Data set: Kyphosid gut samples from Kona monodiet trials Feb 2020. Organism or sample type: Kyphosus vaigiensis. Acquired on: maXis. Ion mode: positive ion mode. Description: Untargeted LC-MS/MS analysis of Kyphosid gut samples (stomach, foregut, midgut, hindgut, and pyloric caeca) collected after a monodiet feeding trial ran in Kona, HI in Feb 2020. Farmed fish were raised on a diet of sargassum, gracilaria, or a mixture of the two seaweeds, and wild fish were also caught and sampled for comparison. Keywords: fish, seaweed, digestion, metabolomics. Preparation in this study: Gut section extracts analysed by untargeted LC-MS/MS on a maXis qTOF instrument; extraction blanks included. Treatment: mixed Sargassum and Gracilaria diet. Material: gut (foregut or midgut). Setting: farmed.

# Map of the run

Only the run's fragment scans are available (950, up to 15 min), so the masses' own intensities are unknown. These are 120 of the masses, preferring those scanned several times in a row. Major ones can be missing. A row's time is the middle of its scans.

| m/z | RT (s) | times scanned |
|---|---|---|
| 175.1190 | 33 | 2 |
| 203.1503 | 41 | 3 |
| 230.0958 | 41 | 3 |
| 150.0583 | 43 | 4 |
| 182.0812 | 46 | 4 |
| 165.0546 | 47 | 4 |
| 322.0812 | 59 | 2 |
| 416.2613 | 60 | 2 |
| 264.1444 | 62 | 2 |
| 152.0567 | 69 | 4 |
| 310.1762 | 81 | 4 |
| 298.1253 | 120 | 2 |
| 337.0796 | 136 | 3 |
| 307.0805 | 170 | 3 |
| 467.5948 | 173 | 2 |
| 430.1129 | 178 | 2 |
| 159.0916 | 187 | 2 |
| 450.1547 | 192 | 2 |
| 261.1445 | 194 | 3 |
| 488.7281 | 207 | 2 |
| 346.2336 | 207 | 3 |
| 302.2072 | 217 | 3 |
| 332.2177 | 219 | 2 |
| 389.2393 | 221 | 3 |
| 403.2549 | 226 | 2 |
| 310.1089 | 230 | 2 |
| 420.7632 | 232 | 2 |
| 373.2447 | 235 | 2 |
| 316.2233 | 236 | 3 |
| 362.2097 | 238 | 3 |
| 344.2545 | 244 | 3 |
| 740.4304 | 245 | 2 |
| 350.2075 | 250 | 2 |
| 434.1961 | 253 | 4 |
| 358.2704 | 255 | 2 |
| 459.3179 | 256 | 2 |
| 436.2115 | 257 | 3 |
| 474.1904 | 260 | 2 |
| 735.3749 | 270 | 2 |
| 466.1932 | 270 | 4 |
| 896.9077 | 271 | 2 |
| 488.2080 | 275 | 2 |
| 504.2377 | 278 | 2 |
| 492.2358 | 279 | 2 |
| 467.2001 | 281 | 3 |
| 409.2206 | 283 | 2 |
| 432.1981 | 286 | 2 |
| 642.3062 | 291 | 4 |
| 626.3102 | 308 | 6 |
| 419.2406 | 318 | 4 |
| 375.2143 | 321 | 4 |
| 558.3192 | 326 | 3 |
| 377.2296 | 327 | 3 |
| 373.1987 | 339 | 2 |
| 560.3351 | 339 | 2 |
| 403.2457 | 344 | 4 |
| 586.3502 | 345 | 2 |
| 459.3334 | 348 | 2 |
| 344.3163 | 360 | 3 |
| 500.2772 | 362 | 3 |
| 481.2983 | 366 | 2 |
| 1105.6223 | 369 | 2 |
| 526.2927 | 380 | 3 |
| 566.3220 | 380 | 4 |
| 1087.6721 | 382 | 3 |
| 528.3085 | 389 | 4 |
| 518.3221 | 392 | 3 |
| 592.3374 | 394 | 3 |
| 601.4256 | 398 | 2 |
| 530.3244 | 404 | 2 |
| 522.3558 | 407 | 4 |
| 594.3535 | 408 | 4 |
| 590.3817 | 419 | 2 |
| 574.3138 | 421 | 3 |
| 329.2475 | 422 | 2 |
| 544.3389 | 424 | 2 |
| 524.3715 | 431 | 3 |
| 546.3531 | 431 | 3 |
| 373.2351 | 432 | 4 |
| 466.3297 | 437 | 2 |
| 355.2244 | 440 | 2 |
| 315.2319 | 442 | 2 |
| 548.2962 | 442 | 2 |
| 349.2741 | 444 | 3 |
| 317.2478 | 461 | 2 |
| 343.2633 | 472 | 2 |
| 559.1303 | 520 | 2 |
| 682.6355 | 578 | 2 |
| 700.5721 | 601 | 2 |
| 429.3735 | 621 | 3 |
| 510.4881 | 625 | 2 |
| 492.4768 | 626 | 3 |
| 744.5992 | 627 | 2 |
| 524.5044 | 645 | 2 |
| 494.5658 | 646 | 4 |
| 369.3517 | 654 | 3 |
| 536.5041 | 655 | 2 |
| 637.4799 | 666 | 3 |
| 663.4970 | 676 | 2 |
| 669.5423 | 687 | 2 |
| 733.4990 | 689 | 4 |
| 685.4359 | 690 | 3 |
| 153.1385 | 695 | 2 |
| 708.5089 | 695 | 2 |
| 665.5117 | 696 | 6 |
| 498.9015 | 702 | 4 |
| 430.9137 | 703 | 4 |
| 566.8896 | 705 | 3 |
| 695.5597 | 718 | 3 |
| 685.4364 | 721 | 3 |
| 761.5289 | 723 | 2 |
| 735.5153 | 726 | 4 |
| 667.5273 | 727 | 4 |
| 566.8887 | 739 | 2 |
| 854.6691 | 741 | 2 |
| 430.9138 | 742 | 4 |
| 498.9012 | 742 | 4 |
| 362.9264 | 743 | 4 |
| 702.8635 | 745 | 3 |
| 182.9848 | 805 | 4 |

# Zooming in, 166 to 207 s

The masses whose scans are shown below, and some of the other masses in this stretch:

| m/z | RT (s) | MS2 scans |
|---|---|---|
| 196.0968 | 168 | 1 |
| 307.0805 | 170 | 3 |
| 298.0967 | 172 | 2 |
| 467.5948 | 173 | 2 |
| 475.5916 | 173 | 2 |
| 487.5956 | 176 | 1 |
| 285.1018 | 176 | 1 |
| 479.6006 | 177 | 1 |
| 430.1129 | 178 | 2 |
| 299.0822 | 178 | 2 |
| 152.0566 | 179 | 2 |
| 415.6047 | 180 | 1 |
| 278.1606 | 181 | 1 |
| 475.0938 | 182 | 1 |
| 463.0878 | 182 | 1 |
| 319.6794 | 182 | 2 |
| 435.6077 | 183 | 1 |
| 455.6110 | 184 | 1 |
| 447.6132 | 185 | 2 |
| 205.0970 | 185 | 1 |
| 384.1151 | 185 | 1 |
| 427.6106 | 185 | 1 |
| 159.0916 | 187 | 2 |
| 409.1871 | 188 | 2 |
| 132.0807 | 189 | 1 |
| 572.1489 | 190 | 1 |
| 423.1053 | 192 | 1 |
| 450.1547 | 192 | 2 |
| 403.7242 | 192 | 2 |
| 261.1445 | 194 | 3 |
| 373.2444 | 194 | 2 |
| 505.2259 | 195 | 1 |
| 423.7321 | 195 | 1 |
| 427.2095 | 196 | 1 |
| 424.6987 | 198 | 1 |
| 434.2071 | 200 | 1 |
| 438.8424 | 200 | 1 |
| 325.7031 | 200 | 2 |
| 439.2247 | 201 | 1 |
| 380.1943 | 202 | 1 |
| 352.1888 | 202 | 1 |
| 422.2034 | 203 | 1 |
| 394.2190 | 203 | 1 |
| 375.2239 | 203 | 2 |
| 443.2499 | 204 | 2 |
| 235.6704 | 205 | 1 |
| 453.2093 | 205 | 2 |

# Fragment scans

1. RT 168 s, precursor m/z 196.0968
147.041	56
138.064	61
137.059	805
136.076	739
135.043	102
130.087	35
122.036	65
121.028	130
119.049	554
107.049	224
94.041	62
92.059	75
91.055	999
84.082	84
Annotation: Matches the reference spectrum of Tyrosine methyl ester. Formula C10H13NO3, ion [M+H]+, structure COC(=O)C(N)Cc1ccc(O)cc1. A positional isomer or stereoisomer could give the same spectrum. Class: Organic acids and derivatives / Carboxylic acids and derivatives.
Fragment ions: 137.059 C8H9O2+ (loss of C2H5NO) | 136.076 C8H10NO+ tyrosine immonium | 121.028 C7H5O2+ (loss of C3H9NO) | 119.049 C8H7O+ (loss of C2H7NO2) | 107.049 C7H7O+ hydroxybenzyl | 91.055 C7H7+ benzyl/tropylium

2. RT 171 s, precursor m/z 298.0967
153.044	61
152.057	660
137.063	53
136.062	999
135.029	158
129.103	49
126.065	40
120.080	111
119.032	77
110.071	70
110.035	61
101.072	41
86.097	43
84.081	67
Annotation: Likely formula C11H15N5O3S ([M+H]+, ion C11H16N5O3S+). Likely class: 5'-deoxyribonucleosides.
Fragment ions: 152.057 C5H6N5O+ | 136.062 C5H6N5+ | 135.029 C5H3N4O+ | 129.103 C6H13N2O+ | 120.080 C8H10N+ | 110.071 C5H8N3+ | 110.035 C4H4N3O+ | 86.097 C5H12N+ | 84.081 C5H10N+

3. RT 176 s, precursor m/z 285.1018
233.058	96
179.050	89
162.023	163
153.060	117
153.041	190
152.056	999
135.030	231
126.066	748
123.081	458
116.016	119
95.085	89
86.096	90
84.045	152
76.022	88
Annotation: Fragments with one fitting formula: 135.030 C5H3N4O+, 126.066 C5H8N3O+, 123.081 C8H11O+, 95.085 C7H11+, 86.096 C5H12N+. Formula: undetermined. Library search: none.

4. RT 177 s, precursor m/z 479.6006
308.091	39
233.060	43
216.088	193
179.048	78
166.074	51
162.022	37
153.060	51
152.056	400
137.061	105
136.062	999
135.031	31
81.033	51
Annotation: Fragments with one fitting formula: 136.062 C5H6N5+, 81.033 C5H5O+. Often a marker: 136.062 (protonated adenine); isomers are possible. Formula: undetermined. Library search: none.

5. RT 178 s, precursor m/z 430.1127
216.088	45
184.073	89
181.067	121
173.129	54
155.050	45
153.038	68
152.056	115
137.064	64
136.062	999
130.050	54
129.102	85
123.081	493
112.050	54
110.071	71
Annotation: Fragments with one fitting formula: 173.129 C8H17N2O2+, 136.062 C5H6N5+, 129.102 C6H13N2O+, 123.081 C8H11O+, 112.050 C4H6N3O+, 110.071 C5H8N3+. Often a marker: 136.062 (protonated adenine); isomers are possible. Formula: undetermined. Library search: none.

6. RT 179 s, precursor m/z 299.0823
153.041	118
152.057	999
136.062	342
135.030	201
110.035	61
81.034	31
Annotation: Fragments with one fitting formula: 135.030 C5H3N4O+, 110.035 C4H4N3O+. Formula: undetermined. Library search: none.

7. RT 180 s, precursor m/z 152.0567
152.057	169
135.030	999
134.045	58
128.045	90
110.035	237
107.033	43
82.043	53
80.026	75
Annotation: The ion is C5H6N5O+. Likely class: Imidazopyrimidines.
Fragment ions: 152.057 precursor | 135.030 C5H3N4O+ (loss of NH3) | 110.035 C4H4N3O+ (loss of CH2N2)

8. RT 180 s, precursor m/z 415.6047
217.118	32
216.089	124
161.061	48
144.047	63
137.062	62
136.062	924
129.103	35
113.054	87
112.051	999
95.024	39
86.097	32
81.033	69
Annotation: Fragments with one fitting formula: 136.062 C5H6N5+, 112.051 C4H6N3O+, 81.033 C5H5O+. Often a marker: 136.062 (protonated adenine); isomers are possible. Formula: undetermined. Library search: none.

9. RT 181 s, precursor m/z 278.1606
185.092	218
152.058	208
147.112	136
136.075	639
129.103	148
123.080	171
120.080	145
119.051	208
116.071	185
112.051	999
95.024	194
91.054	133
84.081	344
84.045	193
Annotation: Fragments with one fitting formula: 116.071 C5H10NO2+, 112.051 C4H6N3O+, 95.024 C4H3N2O+, 84.045 C4H6NO+. Often a marker: 84.045 (glutamate or glutamine fragment); isomers are possible. Formula: undetermined. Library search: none.

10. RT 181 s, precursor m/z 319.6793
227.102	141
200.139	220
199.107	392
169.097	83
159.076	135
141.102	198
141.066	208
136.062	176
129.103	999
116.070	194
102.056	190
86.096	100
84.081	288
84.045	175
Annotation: Fragments with one fitting formula: 116.070 C5H10NO2+, 84.081 C5H10N+. Often a marker: 84.081 (lysine or pipecolate immonium); isomers are possible. Formula: undetermined. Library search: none.

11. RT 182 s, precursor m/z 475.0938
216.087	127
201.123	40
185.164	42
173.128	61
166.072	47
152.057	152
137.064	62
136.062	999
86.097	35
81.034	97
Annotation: Fragments with one fitting formula: 173.128 C8H17N2O2+, 136.062 C5H6N5+. Often a marker: 136.062 (protonated adenine); isomers are possible. Formula: undetermined. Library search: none.

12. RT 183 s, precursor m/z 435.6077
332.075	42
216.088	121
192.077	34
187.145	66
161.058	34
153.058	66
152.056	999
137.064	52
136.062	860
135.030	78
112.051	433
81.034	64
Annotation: Fragments with one fitting formula: 136.062 C5H6N5+, 112.051 C4H6N3O+. Often a marker: 136.062 (protonated adenine); isomers are possible. Formula: undetermined. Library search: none.

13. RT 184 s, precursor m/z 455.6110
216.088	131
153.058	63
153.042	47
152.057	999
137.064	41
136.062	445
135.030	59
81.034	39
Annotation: Fragments with one fitting formula: 136.062 C5H6N5+, 135.030 C5H3N4O+. Often a marker: 136.062 (protonated adenine); isomers are possible. Formula: undetermined. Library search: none.

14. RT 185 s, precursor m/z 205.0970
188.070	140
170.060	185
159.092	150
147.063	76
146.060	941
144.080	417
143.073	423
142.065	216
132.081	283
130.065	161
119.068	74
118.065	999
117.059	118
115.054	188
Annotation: Putatively Tryptophan (C11H12N2O2, [M+H]+): c12ccccc1[nH]cc2CC(N)C(=O)O. Compound class: Organoheterocyclic compounds / Indoles and derivatives.
Fragment ions: 188.070 C11H10NO2+ (loss of NH3) | 170.060 C11H8NO+ (loss of H2O + NH3) | 159.092 C10H11N2+ tryptophan immonium | 146.060 C9H8NO+ (loss of C2H5NO) | 144.080 C10H10N+ (loss of CH3NO2) | 143.073 C10H9N+• | 142.065 C10H8N+ (loss of CH5NO2) | 132.081 C9H10N+ (loss of C2H3NO2) | 130.065 C9H8N+ indolylmethyl (quinolinium) | 118.065 C8H8N+ (loss of C3H5NO2) | 115.054 C9H7+ (loss of C2H6N2O2)

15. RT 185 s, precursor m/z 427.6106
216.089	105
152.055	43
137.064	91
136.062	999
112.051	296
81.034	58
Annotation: Fragments with one fitting formula: 136.062 C5H6N5+, 112.051 C4H6N3O+, 81.034 C5H5O+. Often a marker: 136.062 (protonated adenine); isomers are possible. Formula: undetermined. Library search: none.

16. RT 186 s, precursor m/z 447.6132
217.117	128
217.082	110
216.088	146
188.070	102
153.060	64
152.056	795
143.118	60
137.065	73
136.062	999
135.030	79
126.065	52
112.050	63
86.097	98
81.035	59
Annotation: Fragments with one fitting formula: 143.118 C7H15N2O+, 136.062 C5H6N5+, 135.030 C5H3N4O+, 112.050 C4H6N3O+, 86.097 C5H12N+. Often a marker: 136.062 (protonated adenine); isomers are possible. Formula: undetermined. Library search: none.

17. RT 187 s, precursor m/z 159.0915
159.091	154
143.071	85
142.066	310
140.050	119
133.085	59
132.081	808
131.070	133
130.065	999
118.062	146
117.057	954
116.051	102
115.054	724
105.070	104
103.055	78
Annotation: Likely formula C10H10N2 ([M+H]+, ion C10H11N2+). Likely class: Indoles and derivatives.
Fragment ions: 159.091 precursor | 142.066 C10H8N+ (loss of NH3) | 132.081 C9H10N+ (loss of HCN) | 130.065 C9H8N+ (loss of CH3N) | 117.057 C8H7N+• | 115.054 C9H7+ (loss of CH4N2) | 105.070 C8H9+ (loss of C2H2N2) | 103.055 C8H7+ (loss of C2H4N2)
Candidates for C10H10N2 [M+H]+, with the chance of each: 1,2,3,4-tetrahydropyrrolo[2,3-b]indole, c1ccc2c3c([nH]c2c1)NCC3 25% | 3-(aziridin-2-yl)-1H-indole, c1ccc2c(C3CN3)c[nH]c2c1 10% | 2-(1H-indol-3-yl)ethanimine, N=CCc1c[nH]c2ccccc12 6% | not listed 59%

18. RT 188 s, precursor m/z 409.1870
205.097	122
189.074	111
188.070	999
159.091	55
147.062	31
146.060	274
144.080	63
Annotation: Appears at about the same time as scan 14, and together they fit one molecule, C11H12N2O2, as [M+H]+ there and [2M+H]+ here. That would make the ion C22H25N4O4+.
Fragment ions: 205.097 C11H13N2O2+ | 188.070 C11H10NO2+ | 159.091 C10H11N2+ | 146.060 C9H8NO+ | 144.080 C10H10N+

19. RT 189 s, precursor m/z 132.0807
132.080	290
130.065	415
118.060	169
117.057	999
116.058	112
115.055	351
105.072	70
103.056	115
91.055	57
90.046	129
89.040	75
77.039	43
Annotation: The ion is C9H10N+. Possibly formed in the source.
Fragment ions: 132.080 precursor | 117.057 C8H7N+• | 115.055 C9H7+ (loss of NH3) | 91.055 C7H7+ (loss of C2H3N) | 90.046 C7H6+• | 89.040 C7H5+ (loss of C2H5N) | 77.039 C6H5+ (loss of C3H5N)

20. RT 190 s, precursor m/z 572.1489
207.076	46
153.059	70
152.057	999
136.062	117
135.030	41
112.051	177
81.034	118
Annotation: [M+H]+ of C20H26N7O11P; a weak lead is Cc1cn(C2CC(O)C(COP(=O)(O)OC3CC(n4cnc5c(=O)[nH]c(N)nc54)OC3CO)O2)c(=O)[nH]c1=O or something close to it. Likely class: Pyrimidine nucleotides.
Fragment ions: 152.057 C5H6N5O+ | 136.062 C5H6N5+ | 135.030 C5H3N4O+ | 112.051 C4H6N3O+ | 81.034 C5H5O+
Candidates for C20H26N7O11P [M+H]+, with the chance of each: Cc1cn(C2CC(O)C(COP(=O)(O)OC3CC(n4cnc5c(=O)[nH]c(N)nc54)OC3CO)O2)c(=O)[nH]c1=O 14% | Cc1cn(C2CC(OP(=O)(O)OCC3OC(n4cnc5c(=O)[nH]c(N)nc54)CC3O)C(CO)O2)c(=O)[nH]c1=O 13% | not listed 73%

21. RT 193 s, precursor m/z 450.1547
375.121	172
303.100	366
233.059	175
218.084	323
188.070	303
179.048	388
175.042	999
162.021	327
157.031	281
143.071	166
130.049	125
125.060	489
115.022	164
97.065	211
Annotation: Fragments with one fitting formula: 125.060 C7H9O2+, 97.065 C6H9O+. Formula: undetermined. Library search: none.

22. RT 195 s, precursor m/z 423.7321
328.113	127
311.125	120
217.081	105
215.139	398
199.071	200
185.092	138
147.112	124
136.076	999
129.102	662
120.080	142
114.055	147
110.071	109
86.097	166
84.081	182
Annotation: Fragments with one fitting formula: 136.076 C8H10NO+, 129.102 C6H13N2O+, 120.080 C8H10N+, 114.055 C5H8NO2+, 110.071 C5H8N3+, 86.097 C5H12N+. Often a marker: 136.076 (tyrosine immonium), 86.097 (leucine or isoleucine immonium); isomers are possible. Formula: undetermined. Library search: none.

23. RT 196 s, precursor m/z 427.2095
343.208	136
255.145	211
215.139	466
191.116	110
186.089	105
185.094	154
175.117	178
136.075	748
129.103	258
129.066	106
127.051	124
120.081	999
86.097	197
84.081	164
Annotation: Fragments with one fitting formula: 136.075 C8H10NO+, 129.066 C5H9N2O2+, 127.051 C5H7N2O2+, 120.081 C8H10N+, 86.097 C5H12N+, 84.081 C5H10N+. Often a marker: 136.075 (tyrosine immonium), 120.081 (phenylalanine immonium), 86.097 (leucine or isoleucine immonium); isomers are possible. Formula: undetermined. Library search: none.

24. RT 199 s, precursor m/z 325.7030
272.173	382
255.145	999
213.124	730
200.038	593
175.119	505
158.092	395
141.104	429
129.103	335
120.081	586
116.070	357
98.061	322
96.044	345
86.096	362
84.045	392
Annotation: Fragments with one fitting formula: 120.081 C8H10N+, 96.044 C5H6NO+, 86.096 C5H12N+. Often a marker: 120.081 (phenylalanine immonium), 86.096 (leucine or isoleucine immonium); isomers are possible. Formula: undetermined. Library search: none.

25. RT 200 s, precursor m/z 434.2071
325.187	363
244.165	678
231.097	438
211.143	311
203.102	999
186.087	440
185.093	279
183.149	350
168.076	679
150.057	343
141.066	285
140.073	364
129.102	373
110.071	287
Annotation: Likely formula C17H31N5O6S ([M+H]+, ion C17H32N5O6S+). A better scan would help confirm this.
Fragment ions: 325.187 C15H25N4O4+ | 244.165 C11H22N3O3+ | 231.097 C7H13N5O4+• | 211.143 C9H17N5O+• | 203.102 C8H15N2O4+ | 186.087 C7H12N3O3+ | 185.093 C8H13N2O3+ | 183.149 C10H19N2O+ | 141.066 C6H9N2O2+ | 129.102 C6H13N2O+ | 110.071 C5H8N3+
Candidates for C17H31N5O6S [M+H]+, with the chance of each: CSCCC(NC(=O)C(NC(=O)CNC(=O)C(N)CCC(N)=O)C(C)C)C(=O)O (in silico) 16% | not listed 84%

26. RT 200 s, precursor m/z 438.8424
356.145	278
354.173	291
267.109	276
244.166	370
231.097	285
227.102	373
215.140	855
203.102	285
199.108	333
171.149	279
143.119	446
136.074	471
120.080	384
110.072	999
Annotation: Fragments with one fitting formula: 110.072 C5H8N3+. Often a marker: 110.072 (histidine immonium); isomers are possible. Formula: undetermined. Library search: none.

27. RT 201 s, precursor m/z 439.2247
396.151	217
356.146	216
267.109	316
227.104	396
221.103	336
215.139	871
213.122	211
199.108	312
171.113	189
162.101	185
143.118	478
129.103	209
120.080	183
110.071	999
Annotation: Fragments with one fitting formula: 171.113 C8H15N2O2+, 143.118 C7H15N2O+, 129.103 C6H13N2O+, 110.071 C5H8N3+. Often a marker: 110.071 (histidine immonium); isomers are possible. Formula: undetermined. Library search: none.

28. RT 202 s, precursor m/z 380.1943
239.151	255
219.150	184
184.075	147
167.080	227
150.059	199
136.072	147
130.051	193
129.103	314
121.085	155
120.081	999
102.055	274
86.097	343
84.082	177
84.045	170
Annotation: Fragments with one fitting formula: 129.103 C6H13N2O+, 120.081 C8H10N+, 102.055 C4H8NO2+, 86.097 C5H12N+. Often a marker: 120.081 (phenylalanine immonium); isomers are possible. Formula: undetermined. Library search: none.

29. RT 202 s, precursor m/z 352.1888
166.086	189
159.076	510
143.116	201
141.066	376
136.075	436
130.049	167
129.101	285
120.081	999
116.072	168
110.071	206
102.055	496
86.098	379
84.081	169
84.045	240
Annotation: Fragments with one fitting formula: 141.066 C6H9N2O2+, 120.081 C8H10N+, 110.071 C5H8N3+, 102.055 C4H8NO2+, 84.081 C5H10N+. Often a marker: 120.081 (phenylalanine immonium), 110.071 (histidine immonium), 84.081 (lysine or pipecolate immonium); isomers are possible. Formula: undetermined. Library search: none.

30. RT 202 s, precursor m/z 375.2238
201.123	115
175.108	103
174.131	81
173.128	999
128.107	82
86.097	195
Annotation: Likely formula C16H30N4O6 ([M+H]+, ion C16H31N4O6+).
Fragment ions: 201.123 C9H17N2O3+ | 175.108 C7H15N2O3+ | 173.128 C8H17N2O2+ | 128.107 C7H14NO+ | 86.097 C5H12N+

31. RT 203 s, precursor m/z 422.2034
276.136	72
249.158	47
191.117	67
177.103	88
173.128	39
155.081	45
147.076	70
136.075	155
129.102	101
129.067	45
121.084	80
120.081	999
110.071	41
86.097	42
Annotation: Fragments with one fitting formula: 136.075 C8H10NO+, 129.102 C6H13N2O+, 120.081 C8H10N+. Often a marker: 136.075 (tyrosine immonium), 120.081 (phenylalanine immonium); isomers are possible. Tentative formulas, best first: C19H28N5O6+, score 0.14. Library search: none.

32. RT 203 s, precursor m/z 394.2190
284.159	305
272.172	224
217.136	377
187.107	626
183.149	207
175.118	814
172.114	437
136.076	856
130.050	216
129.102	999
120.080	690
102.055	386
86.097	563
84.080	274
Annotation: Fragments with one fitting formula: 136.076 C8H10NO+, 130.050 C5H8NO3+, 129.102 C6H13N2O+, 120.080 C8H10N+, 102.055 C4H8NO2+, 86.097 C5H12N+, 84.080 C5H10N+. Often a marker: 136.076 (tyrosine immonium), 120.080 (phenylalanine immonium), 86.097 (leucine or isoleucine immonium); isomers are possible. Formula: undetermined. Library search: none.

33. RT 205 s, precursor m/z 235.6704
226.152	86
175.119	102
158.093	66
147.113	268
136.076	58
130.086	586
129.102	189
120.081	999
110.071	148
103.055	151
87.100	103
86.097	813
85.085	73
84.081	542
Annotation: Formula: undetermined. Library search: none.

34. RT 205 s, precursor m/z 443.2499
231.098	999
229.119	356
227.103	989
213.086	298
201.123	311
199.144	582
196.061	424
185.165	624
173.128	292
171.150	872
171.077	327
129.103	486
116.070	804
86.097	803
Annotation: Likely formula C20H34N4O7 ([M+H]+, ion C20H35N4O7+).
Fragment ions: 231.098 C9H15N2O5+ | 229.119 C10H17N2O4+ | 227.103 C10H15N2O4+ | 213.086 C9H13N2O4+ | 201.123 C9H17N2O3+ | 199.144 C10H19N2O2+ | 196.061 C9H10NO4+ | 185.165 C10H21N2O+ | 173.128 C8H17N2O2+ | 171.150 C9H19N2O+ | 171.077 C7H11N2O3+ | 129.103 C6H13N2O+ | 116.070 C5H10NO2+ | 86.097 C5H12N+
Candidates for C20H34N4O7 [M+H]+, with the chance of each: CC(C)C(N)C(=O)NC(C(=O)NC(CCC(=O)O)C(=O)N1CCCC1C(=O)O)C(C)C (in silico) 15% | CCC(C)C(NC(=O)C(C)(C)N)C(=O)NC(CCC(=O)O)C(=O)N1CCCC1C(=O)O (in silico) 4% | not listed 81%

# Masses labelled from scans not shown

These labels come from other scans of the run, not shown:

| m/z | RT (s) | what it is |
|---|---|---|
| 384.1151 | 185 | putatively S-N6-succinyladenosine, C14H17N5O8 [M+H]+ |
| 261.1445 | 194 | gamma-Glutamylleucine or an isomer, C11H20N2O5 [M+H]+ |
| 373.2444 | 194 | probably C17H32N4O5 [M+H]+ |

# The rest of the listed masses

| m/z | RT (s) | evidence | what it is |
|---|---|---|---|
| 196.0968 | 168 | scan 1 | putatively Tyrosine methyl ester, C10H13NO3 [M+H]+ |
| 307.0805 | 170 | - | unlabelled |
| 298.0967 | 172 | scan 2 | probably C11H15N5O3S [M+H]+ |
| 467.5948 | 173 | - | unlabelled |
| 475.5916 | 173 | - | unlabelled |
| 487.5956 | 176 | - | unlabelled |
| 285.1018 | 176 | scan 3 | unlabelled |
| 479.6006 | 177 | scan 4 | unlabelled |
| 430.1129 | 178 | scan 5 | unlabelled |
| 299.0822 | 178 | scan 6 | unlabelled |
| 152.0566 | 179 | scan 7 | C5H6N5O+ |
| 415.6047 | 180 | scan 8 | unlabelled |
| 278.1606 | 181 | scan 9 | unlabelled |
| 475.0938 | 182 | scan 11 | unlabelled |
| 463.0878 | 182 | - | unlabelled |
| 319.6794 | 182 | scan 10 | unlabelled |
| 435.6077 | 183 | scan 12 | unlabelled |
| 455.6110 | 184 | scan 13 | unlabelled |
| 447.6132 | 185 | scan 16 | unlabelled |
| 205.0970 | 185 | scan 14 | putatively Tryptophan, C11H12N2O2 [M+H]+ |
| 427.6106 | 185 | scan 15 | unlabelled |
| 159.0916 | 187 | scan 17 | probably C10H10N2 [M+H]+ |
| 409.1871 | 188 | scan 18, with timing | probably [2M+H]+ of the molecule that gives 205.0970 (putatively Tryptophan) |
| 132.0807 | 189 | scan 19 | C9H10N+ |
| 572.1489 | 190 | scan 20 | tentatively Cc1cn(C2CC(O)C(COP(=O)(O)OC3CC(n4cnc5c(=O)[nH]c(N)nc54)OC3CO)O2)c(=O)[nH]c1=O or an isomer, C20H26N7O11P [M+H]+ |
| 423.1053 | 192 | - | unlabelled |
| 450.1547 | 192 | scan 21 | unlabelled |
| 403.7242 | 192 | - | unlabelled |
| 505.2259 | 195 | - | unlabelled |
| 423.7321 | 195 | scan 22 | unlabelled |
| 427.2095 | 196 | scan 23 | unlabelled |
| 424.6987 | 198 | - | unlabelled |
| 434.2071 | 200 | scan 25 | probably C17H31N5O6S [M+H]+ |
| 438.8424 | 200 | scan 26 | unlabelled |
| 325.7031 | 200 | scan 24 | unlabelled |
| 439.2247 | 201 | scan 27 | unlabelled |
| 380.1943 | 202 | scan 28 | unlabelled |
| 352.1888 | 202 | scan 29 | unlabelled |
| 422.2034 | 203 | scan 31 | unlabelled |
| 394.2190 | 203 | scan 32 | unlabelled |
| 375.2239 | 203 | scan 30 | probably C16H30N4O6 [M+H]+ |
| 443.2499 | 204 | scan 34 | probably C20H34N4O7 [M+H]+ |
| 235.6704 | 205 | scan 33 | unlabelled |
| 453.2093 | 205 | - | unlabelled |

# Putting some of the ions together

- At 185 s, 2 masses probably come from one molecule, putatively Tryptophan (C11H12N2O2): 205.0970 [M+H]+ and 409.1871 [2M+H]+.